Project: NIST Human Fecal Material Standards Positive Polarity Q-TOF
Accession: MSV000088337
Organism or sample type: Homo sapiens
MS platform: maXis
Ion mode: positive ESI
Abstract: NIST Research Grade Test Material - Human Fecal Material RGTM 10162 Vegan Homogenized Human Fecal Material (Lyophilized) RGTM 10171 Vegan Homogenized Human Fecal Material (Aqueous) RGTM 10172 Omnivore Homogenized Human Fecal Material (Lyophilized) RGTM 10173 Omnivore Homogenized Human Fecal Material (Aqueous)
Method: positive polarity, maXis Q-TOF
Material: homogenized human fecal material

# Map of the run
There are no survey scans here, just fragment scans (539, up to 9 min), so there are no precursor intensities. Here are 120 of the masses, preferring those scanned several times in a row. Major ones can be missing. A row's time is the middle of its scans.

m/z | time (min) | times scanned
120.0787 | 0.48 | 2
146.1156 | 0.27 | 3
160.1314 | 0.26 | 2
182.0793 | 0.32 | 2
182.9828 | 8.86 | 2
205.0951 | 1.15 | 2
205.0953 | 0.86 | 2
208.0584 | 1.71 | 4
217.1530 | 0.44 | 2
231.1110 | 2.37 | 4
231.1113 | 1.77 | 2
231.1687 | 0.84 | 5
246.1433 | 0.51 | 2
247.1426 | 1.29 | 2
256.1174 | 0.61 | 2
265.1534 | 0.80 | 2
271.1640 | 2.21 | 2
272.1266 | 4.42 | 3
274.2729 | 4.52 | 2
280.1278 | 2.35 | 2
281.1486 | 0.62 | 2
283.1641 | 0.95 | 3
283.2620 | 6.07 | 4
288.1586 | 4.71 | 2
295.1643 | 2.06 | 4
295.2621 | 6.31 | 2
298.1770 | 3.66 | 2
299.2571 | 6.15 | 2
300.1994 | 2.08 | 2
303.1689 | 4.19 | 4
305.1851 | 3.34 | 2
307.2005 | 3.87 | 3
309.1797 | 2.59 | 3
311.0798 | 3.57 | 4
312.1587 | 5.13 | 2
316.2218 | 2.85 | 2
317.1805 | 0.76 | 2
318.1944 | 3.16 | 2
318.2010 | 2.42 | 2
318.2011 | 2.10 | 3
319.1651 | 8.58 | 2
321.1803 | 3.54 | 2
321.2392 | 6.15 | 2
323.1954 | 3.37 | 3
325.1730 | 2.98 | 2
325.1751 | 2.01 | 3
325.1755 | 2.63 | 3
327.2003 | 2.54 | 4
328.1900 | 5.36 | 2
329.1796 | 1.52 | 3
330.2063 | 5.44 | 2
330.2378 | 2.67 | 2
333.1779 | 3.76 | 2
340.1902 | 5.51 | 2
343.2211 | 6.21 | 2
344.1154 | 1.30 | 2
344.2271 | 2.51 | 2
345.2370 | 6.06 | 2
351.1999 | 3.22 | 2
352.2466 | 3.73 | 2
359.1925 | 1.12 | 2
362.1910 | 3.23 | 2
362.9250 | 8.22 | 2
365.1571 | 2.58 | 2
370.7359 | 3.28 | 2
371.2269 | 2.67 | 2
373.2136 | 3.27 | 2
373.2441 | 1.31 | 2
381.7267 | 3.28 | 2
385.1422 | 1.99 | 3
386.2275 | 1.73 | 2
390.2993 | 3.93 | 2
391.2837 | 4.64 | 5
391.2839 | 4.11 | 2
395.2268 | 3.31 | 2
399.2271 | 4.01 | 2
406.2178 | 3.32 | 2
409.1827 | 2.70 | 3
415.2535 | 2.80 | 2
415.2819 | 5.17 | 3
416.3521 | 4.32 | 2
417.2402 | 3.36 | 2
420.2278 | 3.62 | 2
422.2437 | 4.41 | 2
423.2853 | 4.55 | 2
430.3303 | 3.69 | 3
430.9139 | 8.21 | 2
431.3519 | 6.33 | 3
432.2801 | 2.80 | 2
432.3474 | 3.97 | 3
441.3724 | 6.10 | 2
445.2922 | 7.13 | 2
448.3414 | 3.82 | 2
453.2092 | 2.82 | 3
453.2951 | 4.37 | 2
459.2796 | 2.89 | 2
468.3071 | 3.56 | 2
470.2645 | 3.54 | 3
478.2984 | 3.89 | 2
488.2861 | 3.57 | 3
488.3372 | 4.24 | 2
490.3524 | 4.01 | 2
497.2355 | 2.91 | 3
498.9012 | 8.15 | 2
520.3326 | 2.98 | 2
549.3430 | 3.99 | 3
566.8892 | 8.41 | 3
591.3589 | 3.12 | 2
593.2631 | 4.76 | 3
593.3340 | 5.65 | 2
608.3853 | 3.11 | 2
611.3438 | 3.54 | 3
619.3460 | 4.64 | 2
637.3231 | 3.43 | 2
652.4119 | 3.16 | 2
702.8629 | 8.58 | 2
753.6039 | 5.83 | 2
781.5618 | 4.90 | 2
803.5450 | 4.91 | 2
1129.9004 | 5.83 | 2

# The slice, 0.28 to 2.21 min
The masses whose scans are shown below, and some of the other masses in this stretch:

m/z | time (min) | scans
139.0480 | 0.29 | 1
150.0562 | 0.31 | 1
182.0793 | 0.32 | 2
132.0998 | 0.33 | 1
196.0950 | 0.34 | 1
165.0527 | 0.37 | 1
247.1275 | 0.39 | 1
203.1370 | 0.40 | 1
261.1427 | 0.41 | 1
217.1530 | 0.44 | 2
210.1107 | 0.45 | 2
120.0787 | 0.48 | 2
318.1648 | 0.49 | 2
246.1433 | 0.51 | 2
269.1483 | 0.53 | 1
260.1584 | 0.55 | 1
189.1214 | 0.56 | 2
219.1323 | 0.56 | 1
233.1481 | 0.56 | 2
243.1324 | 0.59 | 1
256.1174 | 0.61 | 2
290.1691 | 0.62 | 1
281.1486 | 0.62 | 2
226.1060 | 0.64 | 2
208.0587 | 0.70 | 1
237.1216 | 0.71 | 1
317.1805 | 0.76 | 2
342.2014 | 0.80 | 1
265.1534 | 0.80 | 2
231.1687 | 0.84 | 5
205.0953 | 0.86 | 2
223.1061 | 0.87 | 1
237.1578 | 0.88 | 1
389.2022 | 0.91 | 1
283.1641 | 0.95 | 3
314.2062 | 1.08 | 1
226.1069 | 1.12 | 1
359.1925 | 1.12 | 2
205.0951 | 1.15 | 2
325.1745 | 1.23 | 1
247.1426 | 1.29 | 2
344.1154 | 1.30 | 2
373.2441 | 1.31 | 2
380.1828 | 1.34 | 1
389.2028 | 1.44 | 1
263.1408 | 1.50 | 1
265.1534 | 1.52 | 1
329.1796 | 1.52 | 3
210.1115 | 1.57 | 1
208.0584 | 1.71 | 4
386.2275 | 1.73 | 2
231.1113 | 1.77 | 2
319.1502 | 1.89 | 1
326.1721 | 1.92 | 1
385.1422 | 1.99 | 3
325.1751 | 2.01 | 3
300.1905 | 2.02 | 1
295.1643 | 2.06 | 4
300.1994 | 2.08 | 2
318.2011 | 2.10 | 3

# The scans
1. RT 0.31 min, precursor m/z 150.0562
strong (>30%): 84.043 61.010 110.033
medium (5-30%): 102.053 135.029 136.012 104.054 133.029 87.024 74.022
Neutral losses: NH3 to 133.029, CH4S to 102.053. Fragments with one fitting formula: 102.053 C4H8NO2+, 74.022 C2H4NO2+.

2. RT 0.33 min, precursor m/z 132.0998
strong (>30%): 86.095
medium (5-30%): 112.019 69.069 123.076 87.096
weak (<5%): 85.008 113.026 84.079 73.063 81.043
Neutral losses: CH2O2 to 86.095. Fragments with one fitting formula: 86.095 C5H12N+, 69.069 C5H9+. Often a marker: 86.095 (leucine or isoleucine immonium); isomers are possible.

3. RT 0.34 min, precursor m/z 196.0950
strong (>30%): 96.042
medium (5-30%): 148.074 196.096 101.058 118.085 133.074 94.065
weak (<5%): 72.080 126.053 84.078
Composition C10H14NO3+; not identified further.
Fragment ions: 72.080 C4H10N+; 94.065 C6H8N+; 96.042 C5H6NO+; 101.058 C5H9O2+ loss of C5H5NO; 126.053 C6H8NO2+ loss of C4H6O; 148.074 C9H10NO+ loss of CH4O2; 196.096 precursor

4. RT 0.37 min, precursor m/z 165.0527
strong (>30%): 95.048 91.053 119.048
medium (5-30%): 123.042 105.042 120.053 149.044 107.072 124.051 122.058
Composition C9H9O3+; not identified further.
Fragment ions: 91.053 C7H7+ loss of C2H2O3; 95.048 C6H7O+ loss of C3H2O2; 119.048 C8H7O+ loss of CH2O2; 123.042 C7H7O2+ loss of C2H2O

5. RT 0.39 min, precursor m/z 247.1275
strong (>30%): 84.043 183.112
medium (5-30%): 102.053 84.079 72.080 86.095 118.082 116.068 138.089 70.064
Likely formula C10H18N2O5 ([M+H]+, ion C10H19N2O5+). Likely class: Carboxylic acids and derivatives.
Fragment ions: 70.064 C4H8N+; 72.080 C4H10N+; 84.043 C4H6NO+; 84.079 C5H10N+; 86.095 C5H12N+; 102.053 C4H8NO2+; 116.068 C5H10NO2+; 138.089 C8H12NO+; 183.112 C9H15N2O2+ loss of CH2O2 + H2O
Ranked candidates for C10H18N2O5 [M+H]+: 46% H-glu-val-oh, CC(C)C(NC(=O)C(N)CCC(=O)O)C(=O)O; 6% gamma-glutamylvaline, CC(C)C(NC(=O)CCC(N)C(=O)O)C(=O)O; 48% not listed

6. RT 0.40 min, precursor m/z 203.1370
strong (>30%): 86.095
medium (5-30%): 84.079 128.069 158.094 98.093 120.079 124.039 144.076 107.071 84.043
Composition C9H19N2O3+; not identified further.
Fragment ions: 84.043 C4H6NO+; 84.079 C5H10N+; 86.095 C5H12N+; 107.071 C4H11O3+ loss of C5H8N2; 120.079 C8H10N+; 128.069 C6H10NO2+ loss of C3H9NO

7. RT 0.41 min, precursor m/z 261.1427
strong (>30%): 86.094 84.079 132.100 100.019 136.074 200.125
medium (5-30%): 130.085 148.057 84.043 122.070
Ion formula probably C11H21N2O5+. A better scan would help confirm this.
Fragment ions: 84.043 C4H6NO+; 84.079 C5H10N+; 86.094 C5H12N+; 130.085 C6H12NO2+; 132.100 C6H14NO2+; 136.074 C8H10NO+; 200.125 C10H18NO3+ loss of CH3NO2

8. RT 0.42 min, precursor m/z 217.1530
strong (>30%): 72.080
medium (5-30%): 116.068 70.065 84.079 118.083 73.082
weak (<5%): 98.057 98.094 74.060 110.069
Likely formula C10H20N2O3 ([M+H]+, ion C10H21N2O3+). Likely class: Carboxylic acids and derivatives.
Fragment ions: 70.065 C4H8N+; 72.080 C4H10N+; 84.079 C5H10N+; 98.057 C5H8NO+; 98.094 C6H12N+
Ranked candidates for C10H20N2O3 [M+H]+: 16% Valylvaline, CC(C)C(N)C(=O)NC(C(=O)O)C(C)C; 84% not listed

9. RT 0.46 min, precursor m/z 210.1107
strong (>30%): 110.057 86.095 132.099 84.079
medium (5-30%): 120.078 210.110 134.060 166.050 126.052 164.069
Ion formula probably C11H16NO3+.
Fragment ions: 84.079 C5H10N+; 86.095 C5H12N+; 110.057 C6H8NO+; 126.052 C6H8NO2+ loss of C5H8O; 134.060 C8H8NO+ loss of C3H8O2; 164.069 C9H10NO2+ loss of C2H6O; 210.110 precursor

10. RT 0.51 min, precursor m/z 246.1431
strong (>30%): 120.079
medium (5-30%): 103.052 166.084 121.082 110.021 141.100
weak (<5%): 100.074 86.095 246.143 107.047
Likely formula C10H19N3O4 ([M+H]+, ion C10H20N3O4+). Likely class: Carboxylic acids and derivatives.
Fragment ions: 86.095 C5H12N+; 100.074 C5H10NO+; 103.052 C8H7+; 110.021 C5H4NO2+; 120.079 C8H10N+; 141.100 C7H13N2O+; 166.084 C9H12NO2+; 246.143 precursor
Ranked candidates for C10H19N3O4 [M+H]+: 27% Asn-Leu, CC(C)CC(NC(=O)C(N)CC(N)=O)C(=O)O; 73% not listed

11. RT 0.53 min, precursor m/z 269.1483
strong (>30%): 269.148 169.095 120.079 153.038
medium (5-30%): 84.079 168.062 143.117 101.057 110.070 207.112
Fragments with one fitting formula: 84.079 C5H10N+. Often a marker: 84.079 (lysine or pipecolate immonium); isomers are possible.

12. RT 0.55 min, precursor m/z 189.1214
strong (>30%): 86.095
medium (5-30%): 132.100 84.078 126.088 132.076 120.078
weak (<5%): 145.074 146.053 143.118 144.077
Likely formula C8H16N2O3 ([M+H]+, ion C8H17N2O3+). Likely class: Carboxylic acids and derivatives.
Fragment ions: 86.095 C5H12N+; 132.100 C6H14NO2+ loss of C2H3NO
Ranked candidates for C8H16N2O3 [M+H]+: 15% Gly-Ile, CCC(C)C(NC(=O)CN)C(=O)O; 12% Gly-Leu, CC(C)CC(NC(=O)CN)C(=O)O; 73% not listed

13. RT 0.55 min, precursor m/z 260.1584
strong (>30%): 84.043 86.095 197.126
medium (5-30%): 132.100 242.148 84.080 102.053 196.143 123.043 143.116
Likely formula C11H21N3O4 ([M+H]+, ion C11H22N3O4+). Likely class: Carboxylic acids and derivatives. A better scan would help confirm this.
Fragment ions: 84.043 C4H6NO+; 84.080 C5H10N+; 86.095 C5H12N+; 102.053 C4H8NO2+; 123.043 C7H7O2+; 132.100 C6H14NO2+; 143.116 C7H15N2O+; 196.143 C10H18N3O+ loss of CH2O2 + H2O; 197.126 C10H17N2O2+ loss of CH5NO2; 242.148 C11H20N3O3+ loss of H2O

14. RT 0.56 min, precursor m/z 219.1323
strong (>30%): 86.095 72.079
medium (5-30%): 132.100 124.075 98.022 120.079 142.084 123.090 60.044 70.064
Likely formula C9H18N2O4 ([M+H]+, ion C9H19N2O4+). Likely class: Carboxylic acids and derivatives.
Fragment ions: 60.044 C2H6NO+; 70.064 C4H8N+; 72.079 C4H10N+; 86.095 C5H12N+; 98.022 C4H4NO2+; 120.079 C8H10N+; 123.090 C7H11N2+; 124.075 C7H10NO+; 132.100 C6H14NO2+ loss of C3H5NO2; 142.084 C7H12NO2+ loss of C2H7NO2

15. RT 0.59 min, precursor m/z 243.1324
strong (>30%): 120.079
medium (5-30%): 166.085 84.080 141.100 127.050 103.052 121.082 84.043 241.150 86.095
Composition C11H19N2O4+; not identified further. Likely class: Carboxylic acids and derivatives.
Fragment ions: 84.043 C4H6NO+; 84.080 C5H10N+; 86.095 C5H12N+; 103.052 C8H7+; 120.079 C8H10N+; 127.050 C5H7N2O2+; 141.100 C7H13N2O+; 166.085 C9H12NO2+ loss of C2H7NO2

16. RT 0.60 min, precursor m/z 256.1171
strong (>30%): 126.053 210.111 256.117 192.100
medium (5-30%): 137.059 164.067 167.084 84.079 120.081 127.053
Ion formula probably C12H18NO5+.
Fragment ions: 84.079 C5H10N+; 120.081 C8H10N+; 126.053 C6H8NO2+; 137.059 C8H9O2+; 192.100 C11H14NO2+ loss of CH2O2 + H2O; 210.111 C11H16NO3+ loss of CH2O2; 256.117 precursor

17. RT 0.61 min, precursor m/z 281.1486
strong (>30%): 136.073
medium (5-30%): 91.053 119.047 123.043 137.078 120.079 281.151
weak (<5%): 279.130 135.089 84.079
Likely formula C14H20N2O4 ([M+H]+, ion C14H21N2O4+). Likely class: Carboxylic acids and derivatives.
Fragment ions: 84.079 C5H10N+; 91.053 C7H7+; 119.047 C8H7O+; 120.079 C8H10N+; 123.043 C7H7O2+; 135.089 C8H11N2+; 136.073 C8H10NO+
Ranked candidates for C14H20N2O4 [M+H]+: 11% CCCC(N)C(=O)NC(Cc1ccc(O)cc1)C(=O)O; 5% Tyrosyl-Valine, CC(C)C(NC(=O)C(N)Cc1ccc(O)cc1)C(=O)O; 3% CCC(CN)C(=O)NC(Cc1ccc(O)cc1)C(=O)O; 81% not listed

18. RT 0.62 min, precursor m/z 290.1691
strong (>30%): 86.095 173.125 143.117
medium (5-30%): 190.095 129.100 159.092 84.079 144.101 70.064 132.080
Likely formula C12H23N3O5 ([M+H]+, ion C12H24N3O5+). A better scan would help confirm this.
Fragment ions: 70.064 C4H8N+; 84.079 C5H10N+; 86.095 C5H12N+; 129.100 C6H13N2O+; 132.080 C9H10N+; 143.117 C7H15N2O+; 144.101 C7H14NO2+; 159.092 C10H11N2+; 173.125 C8H17N2O2+; 190.095 C10H12N3O+

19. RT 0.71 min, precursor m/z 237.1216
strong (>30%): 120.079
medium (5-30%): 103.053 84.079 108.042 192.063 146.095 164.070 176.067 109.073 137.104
Likely formula C12H16N2O3 ([M+H]+, ion C12H17N2O3+). Likely class: Carboxylic acids and derivatives.
Fragment ions: 84.079 C5H10N+; 103.053 C8H7+; 108.042 C6H6NO+; 120.079 C8H10N+; 146.095 C10H12N+ loss of C2H5NO3; 164.070 C9H10NO2+ loss of C3H7NO; 176.067 C10H10NO2+ loss of C2H7NO; 192.063 C10H10NO3+ loss of C2H7N

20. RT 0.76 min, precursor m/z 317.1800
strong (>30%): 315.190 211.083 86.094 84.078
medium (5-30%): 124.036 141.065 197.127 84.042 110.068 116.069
Likely formula C13H24N4O5 ([M+H]+, ion C13H25N4O5+). A better scan would help confirm this.
Fragment ions: 84.078 C5H10N+; 86.094 C5H12N+; 116.069 C5H10NO2+; 141.065 C6H9N2O2+; 197.127 C10H17N2O2+

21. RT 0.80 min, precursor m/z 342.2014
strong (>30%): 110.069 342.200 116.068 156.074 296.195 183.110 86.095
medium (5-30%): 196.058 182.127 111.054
Ion formula probably C16H28N3O5+.
Fragment ions: 86.095 C5H12N+; 110.069 C5H8N3+; 111.054 C5H7N2O+; 116.068 C5H10NO2+; 156.074 C6H10N3O2+; 182.127 C9H16N3O+; 183.110 C9H15N2O2+; 196.058 C9H10NO4+; 296.195 C15H26N3O3+ loss of CH2O2; 342.200 precursor

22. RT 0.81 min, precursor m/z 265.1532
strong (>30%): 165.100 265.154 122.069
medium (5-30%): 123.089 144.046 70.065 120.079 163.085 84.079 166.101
Ion formula probably C14H21N2O3+. Another ion of the same compound would help confirm this.
Fragment ions: 70.065 C4H8N+; 84.079 C5H10N+; 120.079 C8H10N+; 123.089 C7H11N2+; 163.085 C9H11N2O+; 165.100 C9H13N2O+; 265.154 precursor

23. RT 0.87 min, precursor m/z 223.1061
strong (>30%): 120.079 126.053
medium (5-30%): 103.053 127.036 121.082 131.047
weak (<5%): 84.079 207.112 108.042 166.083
Likely formula C11H14N2O3 ([M+H]+, ion C11H15N2O3+). Likely class: Carboxylic acids and derivatives.
Fragment ions: 84.079 C5H10N+; 103.053 C8H7+; 120.079 C8H10N+; 126.053 C6H8NO2+ loss of C5H7NO; 127.036 C6H7O3+ loss of C5H8N2; 131.047 C9H7O+ loss of C2H8N2O2
Ranked candidates for C11H14N2O3 [M+H]+: 43% Glycyl-phenylalanine, NCC(=O)NC(Cc1ccccc1)C(=O)O; 57% not listed

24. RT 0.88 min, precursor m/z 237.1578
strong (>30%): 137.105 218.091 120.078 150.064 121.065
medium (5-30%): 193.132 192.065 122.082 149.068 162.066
No annotation.

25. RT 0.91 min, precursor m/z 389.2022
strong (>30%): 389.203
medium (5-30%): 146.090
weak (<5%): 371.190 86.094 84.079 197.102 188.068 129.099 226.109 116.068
Likely formula C16H28N4O7 ([M+H]+, ion C16H29N4O7+). A better scan would help confirm this.
Fragment ions: 84.079 C5H10N+; 86.094 C5H12N+; 146.090 C5H12N3O2+; 188.068 C11H10NO2+; 371.190 C16H27N4O6+ loss of H2O; 389.203 precursor

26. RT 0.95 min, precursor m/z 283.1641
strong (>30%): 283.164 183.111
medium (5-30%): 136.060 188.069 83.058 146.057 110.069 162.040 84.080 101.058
Ion formula probably C14H23N2O4+. A better scan would help confirm this.
Fragment ions: 83.058 C4H7N2+; 84.080 C5H10N+; 101.058 C5H9O2+; 136.060 C4H10NO4+; 146.057 C9H8NO+; 183.111 C9H15N2O2+; 188.069 C11H10NO2+; 283.164 precursor

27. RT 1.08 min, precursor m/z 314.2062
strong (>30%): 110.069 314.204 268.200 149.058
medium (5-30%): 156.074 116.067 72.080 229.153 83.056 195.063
Composition C15H28N3O4+; not identified further. A better scan would help confirm this.

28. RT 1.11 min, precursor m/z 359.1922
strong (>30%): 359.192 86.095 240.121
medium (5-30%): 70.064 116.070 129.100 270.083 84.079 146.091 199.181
Fragments with one fitting formula: 116.070 C5H10NO2+, 86.095 C5H12N+, 84.079 C5H10N+, 70.064 C4H8N+. Often a marker: 86.095 (leucine or isoleucine immonium), 84.079 (lysine or pipecolate immonium), 70.064 (proline immonium); isomers are possible. Ranked ion formulas (unconfirmed): C15H27N4O6+, score 0.21.

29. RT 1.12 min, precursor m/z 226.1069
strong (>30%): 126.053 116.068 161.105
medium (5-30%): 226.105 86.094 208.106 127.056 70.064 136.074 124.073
Likely formula C11H15NO4 ([M+H]+, ion C11H16NO4+).
Fragment ions: 70.064 C4H8N+; 86.094 C5H12N+; 116.068 C5H10NO2+; 124.073 C7H10NO+; 126.053 C6H8NO2+; 136.074 C8H10NO+ loss of C3H6O3; 226.105 precursor

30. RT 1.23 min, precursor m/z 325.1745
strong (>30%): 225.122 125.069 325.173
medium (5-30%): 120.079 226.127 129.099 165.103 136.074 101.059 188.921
No annotation.

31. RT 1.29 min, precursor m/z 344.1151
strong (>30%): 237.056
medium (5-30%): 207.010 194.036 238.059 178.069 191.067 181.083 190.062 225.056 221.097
Reads as calcium adduct ion (CaC17H22NO4+).

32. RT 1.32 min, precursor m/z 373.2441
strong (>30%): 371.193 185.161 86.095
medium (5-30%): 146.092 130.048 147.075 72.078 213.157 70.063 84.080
Ion formula probably C17H33N4O5+.
Fragment ions: 84.080 C5H10N+; 86.095 C5H12N+; 130.048 C5H8NO3+; 146.092 C5H12N3O2+; 147.075 C5H11N2O3+; 185.161 C10H21N2O+; 213.157 C11H21N2O2+

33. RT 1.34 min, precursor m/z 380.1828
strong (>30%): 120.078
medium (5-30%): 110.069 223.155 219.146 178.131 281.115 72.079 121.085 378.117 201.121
Tentatively Asp-Val-Phe, CC(C)C(NC(=O)C(N)CC(=O)O)C(=O)NC(Cc1ccccc1)C(=O)O or a related isomer (C18H25N3O6, [M+H]+).
Fragment ions: 72.079 C4H10N+; 110.069 C5H8N3+; 120.078 C8H10N+; 178.131 C10H16N3+; 201.121 C9H17N2O3+; 219.146 C13H19N2O+

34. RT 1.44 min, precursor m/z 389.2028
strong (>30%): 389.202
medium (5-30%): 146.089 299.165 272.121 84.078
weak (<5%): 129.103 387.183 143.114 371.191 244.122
Neutral losses: H2O to 371.191. Fragments with one fitting formula: 146.089 C5H12N3O2+.

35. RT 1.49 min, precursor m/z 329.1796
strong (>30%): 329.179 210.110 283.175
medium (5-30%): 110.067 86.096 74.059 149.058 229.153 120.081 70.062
Ion formula probably C14H25N4O5+. The call may need more than this one scan.
Fragment ions: 74.059 C3H8NO+; 86.096 C5H12N+; 120.081 C8H10N+; 149.058 C9H9O2+; 210.110 C11H16NO3+; 229.153 C11H21N2O3+; 283.175 C13H23N4O3+ loss of CH2O2; 329.179 precursor

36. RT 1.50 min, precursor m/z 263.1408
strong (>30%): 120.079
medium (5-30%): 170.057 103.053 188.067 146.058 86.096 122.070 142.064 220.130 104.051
Fragments with one fitting formula: 86.096 C5H12N+. Ranked ion formulas (unconfirmed): C14H19N2O3+, score 0.36; C11H23N2O3S+, score 0.12.

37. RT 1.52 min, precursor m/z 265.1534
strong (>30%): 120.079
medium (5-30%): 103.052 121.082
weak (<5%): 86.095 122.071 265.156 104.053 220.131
Likely Phenylalanylvaline, CC(C)C(NC(=O)C(N)Cc1ccccc1)C(=O)O or a close isomer (C14H20N2O3, [M+H]+). Likely class: Carboxylic acids and derivatives.
Fragment ions: 103.052 C8H7+; 120.079 C8H10N+

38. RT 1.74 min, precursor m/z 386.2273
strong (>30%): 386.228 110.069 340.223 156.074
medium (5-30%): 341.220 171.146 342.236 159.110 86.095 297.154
Ion formula probably C18H32N3O6+. A better scan would help confirm this.
Fragment ions: 86.095 C5H12N+; 110.069 C5H8N3+; 156.074 C6H10N3O2+; 159.110 C7H15N2O2+; 171.146 C9H19N2O+; 340.223 C17H30N3O4+ loss of CH2O2; 342.236 C17H32N3O4+ loss of CO2; 386.228 precursor

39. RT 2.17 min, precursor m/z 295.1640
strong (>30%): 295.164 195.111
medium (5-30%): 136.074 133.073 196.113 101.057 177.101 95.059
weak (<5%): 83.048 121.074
Composition C15H23N2O4+; not identified further.
Fragment ions: 83.048 C5H7O+; 95.059 C5H7N2+; 101.057 C5H9O2+; 121.074 C7H9N2+; 133.073 C8H9N2+; 136.074 C8H10NO+; 177.101 C10H13N2O+; 195.111 C10H15N2O2+; 295.164 precursor

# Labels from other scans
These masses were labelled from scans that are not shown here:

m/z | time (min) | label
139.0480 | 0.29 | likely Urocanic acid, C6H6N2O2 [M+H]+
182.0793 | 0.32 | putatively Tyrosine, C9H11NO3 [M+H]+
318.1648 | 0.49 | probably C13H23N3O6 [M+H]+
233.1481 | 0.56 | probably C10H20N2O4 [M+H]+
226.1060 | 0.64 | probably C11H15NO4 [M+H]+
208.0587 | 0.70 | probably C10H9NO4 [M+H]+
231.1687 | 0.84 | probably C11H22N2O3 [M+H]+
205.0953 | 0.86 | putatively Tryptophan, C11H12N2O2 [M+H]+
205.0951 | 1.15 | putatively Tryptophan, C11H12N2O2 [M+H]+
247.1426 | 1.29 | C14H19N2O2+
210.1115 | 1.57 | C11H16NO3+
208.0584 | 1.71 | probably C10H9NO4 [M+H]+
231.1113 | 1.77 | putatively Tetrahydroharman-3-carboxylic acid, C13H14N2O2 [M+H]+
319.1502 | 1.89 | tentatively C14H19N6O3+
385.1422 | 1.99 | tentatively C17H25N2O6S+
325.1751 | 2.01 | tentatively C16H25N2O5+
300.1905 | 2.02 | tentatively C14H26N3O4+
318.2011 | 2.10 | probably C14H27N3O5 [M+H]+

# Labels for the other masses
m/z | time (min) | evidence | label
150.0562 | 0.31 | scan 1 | unlabelled
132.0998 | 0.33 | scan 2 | unlabelled
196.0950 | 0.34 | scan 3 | C10H14NO3+
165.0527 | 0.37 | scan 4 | C9H9O3+
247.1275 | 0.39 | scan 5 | probably C10H18N2O5 [M+H]+
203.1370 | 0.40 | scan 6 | C9H19N2O3+
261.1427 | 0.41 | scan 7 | tentatively C11H21N2O5+
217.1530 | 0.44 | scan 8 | probably C10H20N2O3 [M+H]+
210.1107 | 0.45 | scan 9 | tentatively C11H16NO3+
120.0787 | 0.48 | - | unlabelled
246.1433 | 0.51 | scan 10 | probably C10H19N3O4 [M+H]+
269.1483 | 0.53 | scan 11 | unlabelled
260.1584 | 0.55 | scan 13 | probably C11H21N3O4 [M+H]+
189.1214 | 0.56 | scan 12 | probably C8H16N2O3 [M+H]+
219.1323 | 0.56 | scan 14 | probably C9H18N2O4 [M+H]+
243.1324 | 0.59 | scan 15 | C11H19N2O4+
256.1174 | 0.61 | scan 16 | tentatively C12H18NO5+
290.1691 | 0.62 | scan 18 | probably C12H23N3O5 [M+H]+
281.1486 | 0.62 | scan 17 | probably C14H20N2O4 [M+H]+
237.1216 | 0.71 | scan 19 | probably C12H16N2O3 [M+H]+
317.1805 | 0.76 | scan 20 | probably C13H24N4O5 [M+H]+
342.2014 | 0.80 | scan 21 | tentatively C16H28N3O5+
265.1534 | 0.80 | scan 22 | tentatively C14H21N2O3+
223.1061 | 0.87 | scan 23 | probably C11H14N2O3 [M+H]+
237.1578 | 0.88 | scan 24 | unlabelled
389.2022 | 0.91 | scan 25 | probably C16H28N4O7 [M+H]+
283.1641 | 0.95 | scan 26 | tentatively C14H23N2O4+
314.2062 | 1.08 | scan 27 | probably C15H28N3O4+
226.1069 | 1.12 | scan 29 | probably C11H15NO4 [M+H]+
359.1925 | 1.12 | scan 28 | unlabelled
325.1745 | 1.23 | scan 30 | unlabelled
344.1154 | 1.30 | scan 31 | probably a calcium adduct ion
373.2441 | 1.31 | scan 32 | tentatively C17H33N4O5+
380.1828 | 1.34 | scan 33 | tentatively Asp-Val-Phe or an isomer, C18H25N3O6 [M+H]+
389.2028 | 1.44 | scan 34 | unlabelled
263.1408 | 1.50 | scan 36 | unlabelled
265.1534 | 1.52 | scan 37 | likely Phenylalanylvaline or an isomer, C14H20N2O3 [M+H]+
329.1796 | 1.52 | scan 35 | tentatively C14H25N4O5+
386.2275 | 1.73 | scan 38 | tentatively C18H32N3O6+
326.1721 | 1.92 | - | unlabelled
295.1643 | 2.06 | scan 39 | C15H23N2O4+
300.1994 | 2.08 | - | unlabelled